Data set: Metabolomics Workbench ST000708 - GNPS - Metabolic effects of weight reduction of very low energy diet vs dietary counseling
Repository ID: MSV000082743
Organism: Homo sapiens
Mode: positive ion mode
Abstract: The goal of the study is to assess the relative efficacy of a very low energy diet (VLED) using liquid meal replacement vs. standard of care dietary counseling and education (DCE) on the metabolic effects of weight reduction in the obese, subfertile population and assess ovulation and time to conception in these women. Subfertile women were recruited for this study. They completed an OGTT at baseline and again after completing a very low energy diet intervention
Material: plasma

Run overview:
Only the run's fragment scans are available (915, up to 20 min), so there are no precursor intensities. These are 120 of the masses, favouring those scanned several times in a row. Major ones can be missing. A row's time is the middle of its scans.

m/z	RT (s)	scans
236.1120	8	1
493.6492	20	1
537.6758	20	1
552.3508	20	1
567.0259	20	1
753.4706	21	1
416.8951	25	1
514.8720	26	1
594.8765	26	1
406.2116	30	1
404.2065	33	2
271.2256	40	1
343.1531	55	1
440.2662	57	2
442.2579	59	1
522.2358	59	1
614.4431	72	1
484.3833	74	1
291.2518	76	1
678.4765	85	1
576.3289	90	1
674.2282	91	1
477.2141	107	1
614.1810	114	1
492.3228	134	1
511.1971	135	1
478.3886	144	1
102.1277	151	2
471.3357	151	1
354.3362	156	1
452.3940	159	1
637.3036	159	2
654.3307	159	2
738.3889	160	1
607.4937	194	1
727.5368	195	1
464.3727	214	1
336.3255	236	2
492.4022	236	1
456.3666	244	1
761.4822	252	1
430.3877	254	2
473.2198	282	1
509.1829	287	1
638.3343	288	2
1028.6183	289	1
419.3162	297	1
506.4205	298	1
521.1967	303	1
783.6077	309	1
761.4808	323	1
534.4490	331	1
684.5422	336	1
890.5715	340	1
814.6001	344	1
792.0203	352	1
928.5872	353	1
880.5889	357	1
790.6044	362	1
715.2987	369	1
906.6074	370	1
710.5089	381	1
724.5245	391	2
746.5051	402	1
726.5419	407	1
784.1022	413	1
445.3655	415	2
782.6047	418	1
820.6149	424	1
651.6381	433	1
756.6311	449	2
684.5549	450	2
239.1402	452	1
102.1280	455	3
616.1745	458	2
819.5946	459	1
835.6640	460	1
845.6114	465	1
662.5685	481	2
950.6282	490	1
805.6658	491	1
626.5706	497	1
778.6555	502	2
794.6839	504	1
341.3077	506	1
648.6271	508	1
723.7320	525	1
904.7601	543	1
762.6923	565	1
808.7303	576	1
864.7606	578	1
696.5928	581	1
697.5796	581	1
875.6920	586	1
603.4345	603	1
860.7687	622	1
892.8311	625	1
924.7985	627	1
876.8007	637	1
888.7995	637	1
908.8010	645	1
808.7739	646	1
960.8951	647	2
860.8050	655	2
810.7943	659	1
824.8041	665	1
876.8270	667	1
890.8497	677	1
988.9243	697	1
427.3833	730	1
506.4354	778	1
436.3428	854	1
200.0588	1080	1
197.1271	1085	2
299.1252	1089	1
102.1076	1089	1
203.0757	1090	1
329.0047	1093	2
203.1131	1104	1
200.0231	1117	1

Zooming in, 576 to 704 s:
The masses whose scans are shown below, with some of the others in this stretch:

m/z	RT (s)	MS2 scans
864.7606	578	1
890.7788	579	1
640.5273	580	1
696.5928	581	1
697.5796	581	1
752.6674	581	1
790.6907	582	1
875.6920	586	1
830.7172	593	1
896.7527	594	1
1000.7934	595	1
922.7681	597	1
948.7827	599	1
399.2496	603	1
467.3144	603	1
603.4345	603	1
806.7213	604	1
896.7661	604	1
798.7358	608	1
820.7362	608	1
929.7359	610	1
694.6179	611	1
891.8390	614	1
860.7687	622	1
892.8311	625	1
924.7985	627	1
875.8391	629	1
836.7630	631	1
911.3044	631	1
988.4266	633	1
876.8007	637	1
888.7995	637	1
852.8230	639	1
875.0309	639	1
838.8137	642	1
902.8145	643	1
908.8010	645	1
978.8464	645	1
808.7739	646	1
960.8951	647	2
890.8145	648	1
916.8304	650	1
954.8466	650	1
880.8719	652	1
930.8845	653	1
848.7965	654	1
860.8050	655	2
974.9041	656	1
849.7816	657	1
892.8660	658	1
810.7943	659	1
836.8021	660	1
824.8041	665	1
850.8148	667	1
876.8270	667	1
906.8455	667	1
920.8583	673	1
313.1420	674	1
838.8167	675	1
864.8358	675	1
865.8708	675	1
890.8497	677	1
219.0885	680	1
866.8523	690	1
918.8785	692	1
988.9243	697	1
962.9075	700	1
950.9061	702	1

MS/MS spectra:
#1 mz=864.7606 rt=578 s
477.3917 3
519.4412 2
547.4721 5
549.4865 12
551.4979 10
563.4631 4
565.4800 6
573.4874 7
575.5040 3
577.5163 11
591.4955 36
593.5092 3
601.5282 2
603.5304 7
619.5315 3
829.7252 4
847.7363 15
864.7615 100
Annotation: Best ion formula, uncertain: C53H102NO7+.
Peak formulas, by exact mass: 477.3917: C30H53O4+ | 519.4412: C33H59O4+ | 547.4721: C35H63O4+ | 549.4865: C35H65O4+ | 563.4631: C35H63O5+ | 565.4800: C35H65O5+ | 575.5040: C37H67O4+ | 577.5163: C37H69O4+ | 591.4955: C37H67O5+ | 603.5304: C39H71O4+ | 619.5315: C39H71O5+ | 829.7252: C53H97O6+ (loss of H2O + NH3) | 847.7363: C53H99O7+ (loss of NH3) | 864.7615: C53H102NO7+ (precursor)

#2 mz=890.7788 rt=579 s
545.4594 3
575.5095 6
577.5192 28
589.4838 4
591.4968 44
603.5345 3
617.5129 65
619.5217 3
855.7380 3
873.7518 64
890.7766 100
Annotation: Best ion formula, uncertain: C55H104NO7+.
Peak formulas, by exact mass: 545.4594: C35H61O4+ | 577.5192: C37H69O4+ | 589.4838: C37H65O5+ | 591.4968: C37H67O5+ | 603.5345: C39H71O4+ | 617.5129: C39H69O5+ | 855.7380: C55H99O6+ (loss of H2O + NH3) | 873.7518: C55H101O7+ (loss of NH3) | 890.7766: C55H104NO7+ (precursor)

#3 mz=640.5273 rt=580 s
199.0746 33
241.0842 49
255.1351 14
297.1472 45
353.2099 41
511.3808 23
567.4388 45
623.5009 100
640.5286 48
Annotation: Ion C41H70NO4+, likely [M+NH4]+ of C41H66O4; structure open. (p = 0.96).
Peak formulas, by exact mass: 199.0746: C13H11O2+ | 241.0842: C15H13O3+ | 297.1472: C19H21O3+ | 511.3808: C33H51O4+ | 567.4388: C37H59O4+ (loss of C4H11N) | 623.5009: C41H67O4+ (loss of NH3) | 640.5286: C41H70NO4+ (precursor)

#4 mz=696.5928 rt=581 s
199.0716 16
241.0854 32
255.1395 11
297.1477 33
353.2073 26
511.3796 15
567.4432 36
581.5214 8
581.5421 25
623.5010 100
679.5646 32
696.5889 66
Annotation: Best ion formula, uncertain: C45H78NO4+. (p = 0.77).
Peak formulas, by exact mass: 241.0854: C15H13O3+ | 297.1477: C19H21O3+ | 511.3796: C33H51O4+ | 567.4432: C37H59O4+ | 623.5010: C41H67O4+ (loss of C4H11N) | 679.5646: C45H75O4+ (loss of NH3) | 696.5889: C45H78NO4+ (precursor)

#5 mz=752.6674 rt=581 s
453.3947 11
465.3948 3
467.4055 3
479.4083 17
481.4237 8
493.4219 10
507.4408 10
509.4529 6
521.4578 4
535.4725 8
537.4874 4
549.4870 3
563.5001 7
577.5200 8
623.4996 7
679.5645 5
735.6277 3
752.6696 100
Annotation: Tentative formulas, best first: C46H91NO4P+ 0.11. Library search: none.

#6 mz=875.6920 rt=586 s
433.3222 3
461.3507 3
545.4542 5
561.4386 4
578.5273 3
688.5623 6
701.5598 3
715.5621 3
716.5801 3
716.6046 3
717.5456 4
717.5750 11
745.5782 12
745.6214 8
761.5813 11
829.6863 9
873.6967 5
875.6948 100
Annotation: Precursor loses CH2O2 to 829.6863. No formula scored well. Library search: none.

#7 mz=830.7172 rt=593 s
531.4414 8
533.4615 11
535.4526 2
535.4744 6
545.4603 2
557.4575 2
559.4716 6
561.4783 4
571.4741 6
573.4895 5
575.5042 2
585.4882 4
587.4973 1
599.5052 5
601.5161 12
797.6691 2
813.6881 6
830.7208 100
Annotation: Ion formula C52H96NO6+; adduct and structure open. (p = 0.98).
Peak formulas, by exact mass: 531.4414: C34H59O4+ | 535.4744: C34H63O4+ | 557.4575: C36H61O4+ | 559.4716: C36H63O4+ | 561.4783: C35H63NO4+• | 571.4741: C37H63O4+ | 573.4895: C37H65O4+ | 575.5042: C37H67O4+ | 585.4882: C38H65O4+ | 599.5052: C39H67O4+ | 601.5161: C39H69O4+ | 830.7208: C52H96NO6+ (precursor)

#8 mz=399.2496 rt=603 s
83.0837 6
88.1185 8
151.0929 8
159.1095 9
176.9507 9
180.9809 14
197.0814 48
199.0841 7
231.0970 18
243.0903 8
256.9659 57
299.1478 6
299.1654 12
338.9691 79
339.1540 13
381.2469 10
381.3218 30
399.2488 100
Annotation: Best ion formula, uncertain: C18H40O7P+.

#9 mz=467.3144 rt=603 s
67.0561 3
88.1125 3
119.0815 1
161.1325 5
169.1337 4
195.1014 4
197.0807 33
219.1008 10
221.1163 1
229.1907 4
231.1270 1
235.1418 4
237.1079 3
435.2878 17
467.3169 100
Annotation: Precursor loses CH4O to 435.2878. Fragments with one fitting formula: 161.1325 C12H17+, 88.1125 C5H14N+. No formula scored well. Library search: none.

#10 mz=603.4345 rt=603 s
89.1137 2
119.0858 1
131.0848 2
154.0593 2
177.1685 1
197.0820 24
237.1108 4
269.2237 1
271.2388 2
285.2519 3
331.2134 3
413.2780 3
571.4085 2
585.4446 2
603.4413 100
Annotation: Fragments with one fitting formula: 131.0848 C10H11+, 119.0858 C9H11+. No formula scored well. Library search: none.

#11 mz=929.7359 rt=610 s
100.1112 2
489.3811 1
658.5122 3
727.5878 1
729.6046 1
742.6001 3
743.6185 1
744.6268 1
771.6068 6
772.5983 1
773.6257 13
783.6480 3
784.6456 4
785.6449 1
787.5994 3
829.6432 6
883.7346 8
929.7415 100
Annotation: Precursor loses CH2O2 to 883.7346. Fragments with one fitting formula: 100.1112 C6H14N+. No formula scored well. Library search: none.

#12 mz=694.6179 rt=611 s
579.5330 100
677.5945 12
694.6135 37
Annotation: Reads as inorganic or metal-containing ion. (p = 0.80)

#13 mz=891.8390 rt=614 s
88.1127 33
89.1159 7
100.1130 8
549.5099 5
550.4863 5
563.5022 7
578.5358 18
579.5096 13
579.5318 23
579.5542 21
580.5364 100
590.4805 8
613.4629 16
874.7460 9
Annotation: Fragments with one fitting formula: 100.1130 C6H14N+, 88.1127 C5H14N+. No formula scored well. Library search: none.

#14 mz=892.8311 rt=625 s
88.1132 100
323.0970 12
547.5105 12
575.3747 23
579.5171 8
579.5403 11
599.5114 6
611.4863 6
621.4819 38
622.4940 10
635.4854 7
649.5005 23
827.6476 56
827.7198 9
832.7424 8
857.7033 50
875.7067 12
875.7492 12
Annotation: Best ion formula, uncertain: C56H110NO6+. A better scan would help confirm this.

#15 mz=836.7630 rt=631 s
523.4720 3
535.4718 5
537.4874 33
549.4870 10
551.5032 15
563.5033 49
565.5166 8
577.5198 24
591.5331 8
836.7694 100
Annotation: Ion C52H102NO6+, likely [M+NH4]+ of C52H98O6; structure open. (p = 1.00). Likely class: Glycerolipids.
Peak formulas, by exact mass: 523.4720: C33H63O4+ | 535.4718: C34H63O4+ | 537.4874: C34H65O4+ | 549.4870: C35H65O4+ | 551.5032: C35H67O4+ | 563.5033: C36H67O4+ | 565.5166: C36H69O4+ | 577.5198: C37H69O4+ | 591.5331: C38H71O4+ | 836.7694: C52H102NO6+ (precursor)

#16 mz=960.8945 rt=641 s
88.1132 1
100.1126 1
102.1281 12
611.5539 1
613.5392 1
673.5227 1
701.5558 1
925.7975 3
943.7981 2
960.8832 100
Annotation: Best ion formula, uncertain: C61H118NO6+. (p = 0.83).
Peak formulas, by exact mass: 613.5392: C37H73O6+ | 960.8832: C61H118NO6+ (precursor)

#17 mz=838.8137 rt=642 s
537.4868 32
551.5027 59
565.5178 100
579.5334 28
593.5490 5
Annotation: Best ion formula, uncertain: C53H108NO5+. Some main peaks are unassigned, so the spectrum may be mixed.

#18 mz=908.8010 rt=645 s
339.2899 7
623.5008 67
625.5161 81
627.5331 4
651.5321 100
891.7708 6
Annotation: Best ion formula, uncertain: C59H106NO5+. This ion alone may not settle the call. (p = 0.63).
Peak formulas, by exact mass: 339.2899: C21H39O3+ | 623.5008: C41H67O4+ | 625.5161: C41H69O4+ | 627.5331: C41H71O4+ | 651.5321: C43H71O4+

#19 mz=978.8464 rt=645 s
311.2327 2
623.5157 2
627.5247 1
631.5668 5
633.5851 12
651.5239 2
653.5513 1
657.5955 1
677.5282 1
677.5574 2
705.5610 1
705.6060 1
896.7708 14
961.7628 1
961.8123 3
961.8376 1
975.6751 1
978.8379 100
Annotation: No formula scored well. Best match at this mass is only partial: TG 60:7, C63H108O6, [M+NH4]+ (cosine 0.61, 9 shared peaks).

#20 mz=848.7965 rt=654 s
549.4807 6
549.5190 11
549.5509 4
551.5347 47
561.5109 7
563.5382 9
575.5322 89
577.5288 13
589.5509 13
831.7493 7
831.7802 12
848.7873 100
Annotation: Best ion formula, uncertain: C54H104NO5+. The selected precursor is its M+2 isotope peak.

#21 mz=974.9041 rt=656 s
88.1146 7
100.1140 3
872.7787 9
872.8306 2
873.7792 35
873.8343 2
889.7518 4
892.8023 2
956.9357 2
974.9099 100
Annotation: Best ion formula, uncertain: C62H120NO6+. A better scan would help confirm this.

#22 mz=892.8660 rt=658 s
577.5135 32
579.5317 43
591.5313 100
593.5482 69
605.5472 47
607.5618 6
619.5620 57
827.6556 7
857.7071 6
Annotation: No formula scored well. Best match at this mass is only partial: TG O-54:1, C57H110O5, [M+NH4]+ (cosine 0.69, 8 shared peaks).

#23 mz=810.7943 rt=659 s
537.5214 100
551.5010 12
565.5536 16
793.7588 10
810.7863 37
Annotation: Best ion formula, uncertain: C51H104NO5+.
Peak formulas, by exact mass: 537.5214: C35H69O3+ | 565.5536: C37H73O3+ | 793.7588: C51H101O5+ (loss of NH3) | 810.7863: C51H104NO5+ (precursor)

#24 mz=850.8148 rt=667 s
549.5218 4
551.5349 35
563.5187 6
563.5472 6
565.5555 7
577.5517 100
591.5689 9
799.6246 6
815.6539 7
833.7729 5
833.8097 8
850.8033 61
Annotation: Best ion formula, uncertain: C54H108NO5+.
Peak formulas, by exact mass: 549.5218: C36H69O3+ | 565.5555: C37H73O3+ | 577.5517: C38H73O3+ | 591.5689: C39H75O3+

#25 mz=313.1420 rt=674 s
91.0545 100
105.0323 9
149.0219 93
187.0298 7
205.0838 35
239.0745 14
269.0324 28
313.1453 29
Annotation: Fragments with one fitting formula: 91.0545 C7H7+. Tentative formulas, best first: C14H22ClN4O2+ 0.08. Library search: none.

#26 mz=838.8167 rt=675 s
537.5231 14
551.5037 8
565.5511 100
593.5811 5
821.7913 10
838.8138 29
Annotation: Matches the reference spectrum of TG O-50:0: C53H104O5, ion [M+NH4]+.
Peak formulas, by exact mass: 537.5231: C35H69O3+ | 838.8138: C53H108NO5+ (precursor)

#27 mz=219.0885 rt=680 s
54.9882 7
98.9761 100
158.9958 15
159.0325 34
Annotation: Reads as metal adduct ion. (p = 0.71)

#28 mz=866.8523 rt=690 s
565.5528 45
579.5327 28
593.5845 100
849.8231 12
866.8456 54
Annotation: No formula scored well. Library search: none. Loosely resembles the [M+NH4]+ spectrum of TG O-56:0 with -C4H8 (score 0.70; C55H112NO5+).

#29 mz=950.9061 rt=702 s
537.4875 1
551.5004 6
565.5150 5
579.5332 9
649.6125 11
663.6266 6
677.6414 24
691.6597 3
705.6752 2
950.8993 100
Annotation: [M+NH4]+ of TG 57:0, C60H116O6 (rule-based lipid annotation). Sum composition; the individual chains are not resolved.
Peak formulas, by exact mass: 537.4875: C34H65O4+ | 551.5004: C35H67O4+ | 565.5150: C36H69O4+ | 579.5332: C37H71O4+ | 649.6125: C42H81O4+ | 663.6266: C43H83O4+ | 677.6414: C44H85O4+ | 691.6597: C45H87O4+ | 705.6752: C46H89O4+ | 950.8993: C60H120NO6+ (precursor)

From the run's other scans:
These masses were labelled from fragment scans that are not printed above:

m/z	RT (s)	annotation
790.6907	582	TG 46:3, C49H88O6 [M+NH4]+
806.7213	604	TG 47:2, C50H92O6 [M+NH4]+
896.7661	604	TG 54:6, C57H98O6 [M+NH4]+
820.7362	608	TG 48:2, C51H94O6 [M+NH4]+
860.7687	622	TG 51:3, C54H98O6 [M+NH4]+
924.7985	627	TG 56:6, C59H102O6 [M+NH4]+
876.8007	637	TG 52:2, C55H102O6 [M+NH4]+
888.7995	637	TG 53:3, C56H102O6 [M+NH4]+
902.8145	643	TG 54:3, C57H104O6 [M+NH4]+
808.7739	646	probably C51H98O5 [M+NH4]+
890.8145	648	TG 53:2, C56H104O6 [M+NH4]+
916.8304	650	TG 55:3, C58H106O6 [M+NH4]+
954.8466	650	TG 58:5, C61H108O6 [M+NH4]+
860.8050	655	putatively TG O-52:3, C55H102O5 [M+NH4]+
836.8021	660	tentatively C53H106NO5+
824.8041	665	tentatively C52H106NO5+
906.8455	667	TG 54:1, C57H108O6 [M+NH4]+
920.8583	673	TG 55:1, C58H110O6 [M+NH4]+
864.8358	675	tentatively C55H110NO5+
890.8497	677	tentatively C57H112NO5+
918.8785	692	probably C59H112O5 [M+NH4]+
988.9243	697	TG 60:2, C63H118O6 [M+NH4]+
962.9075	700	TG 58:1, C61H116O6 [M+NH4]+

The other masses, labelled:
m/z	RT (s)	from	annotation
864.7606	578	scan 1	tentatively C53H102NO7+
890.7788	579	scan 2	tentatively C55H104NO7+
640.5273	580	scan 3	probably C41H66O4 [M+NH4]+
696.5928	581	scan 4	tentatively C45H78NO4+
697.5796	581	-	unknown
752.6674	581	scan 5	unknown
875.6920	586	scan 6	unknown
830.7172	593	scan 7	C52H96NO6+
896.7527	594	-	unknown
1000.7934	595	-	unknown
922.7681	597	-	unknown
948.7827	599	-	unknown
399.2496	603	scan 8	tentatively C18H40O7P+
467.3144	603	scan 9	unknown
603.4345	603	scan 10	unknown
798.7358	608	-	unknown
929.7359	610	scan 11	unknown
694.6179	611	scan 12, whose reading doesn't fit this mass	unknown
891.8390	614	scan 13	unknown
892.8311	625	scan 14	tentatively C56H110NO6+
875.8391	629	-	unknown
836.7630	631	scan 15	probably C52H98O6 [M+NH4]+
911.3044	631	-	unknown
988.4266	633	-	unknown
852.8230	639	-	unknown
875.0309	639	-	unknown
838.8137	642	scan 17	tentatively C53H108NO5+ (the spectrum may be mixed)
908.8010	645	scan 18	tentatively C59H106NO5+
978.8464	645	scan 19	unknown
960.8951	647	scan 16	tentatively C61H118NO6+
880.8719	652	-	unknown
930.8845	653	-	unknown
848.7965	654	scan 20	perhaps an isotope peak of C54H104NO5+
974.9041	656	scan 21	tentatively C62H120NO6+
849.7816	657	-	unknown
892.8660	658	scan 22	unknown
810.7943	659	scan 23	tentatively C51H104NO5+
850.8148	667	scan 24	tentatively C54H108NO5+
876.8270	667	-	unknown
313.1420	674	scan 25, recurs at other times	unknown (perhaps background, or a peak's tail)
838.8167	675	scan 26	putatively TG O-50:0, C53H104O5 [M+NH4]+
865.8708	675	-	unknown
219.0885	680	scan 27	probably a metal adduct ion
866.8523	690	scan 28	unknown
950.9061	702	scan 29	TG 57:0, C60H116O6 [M+NH4]+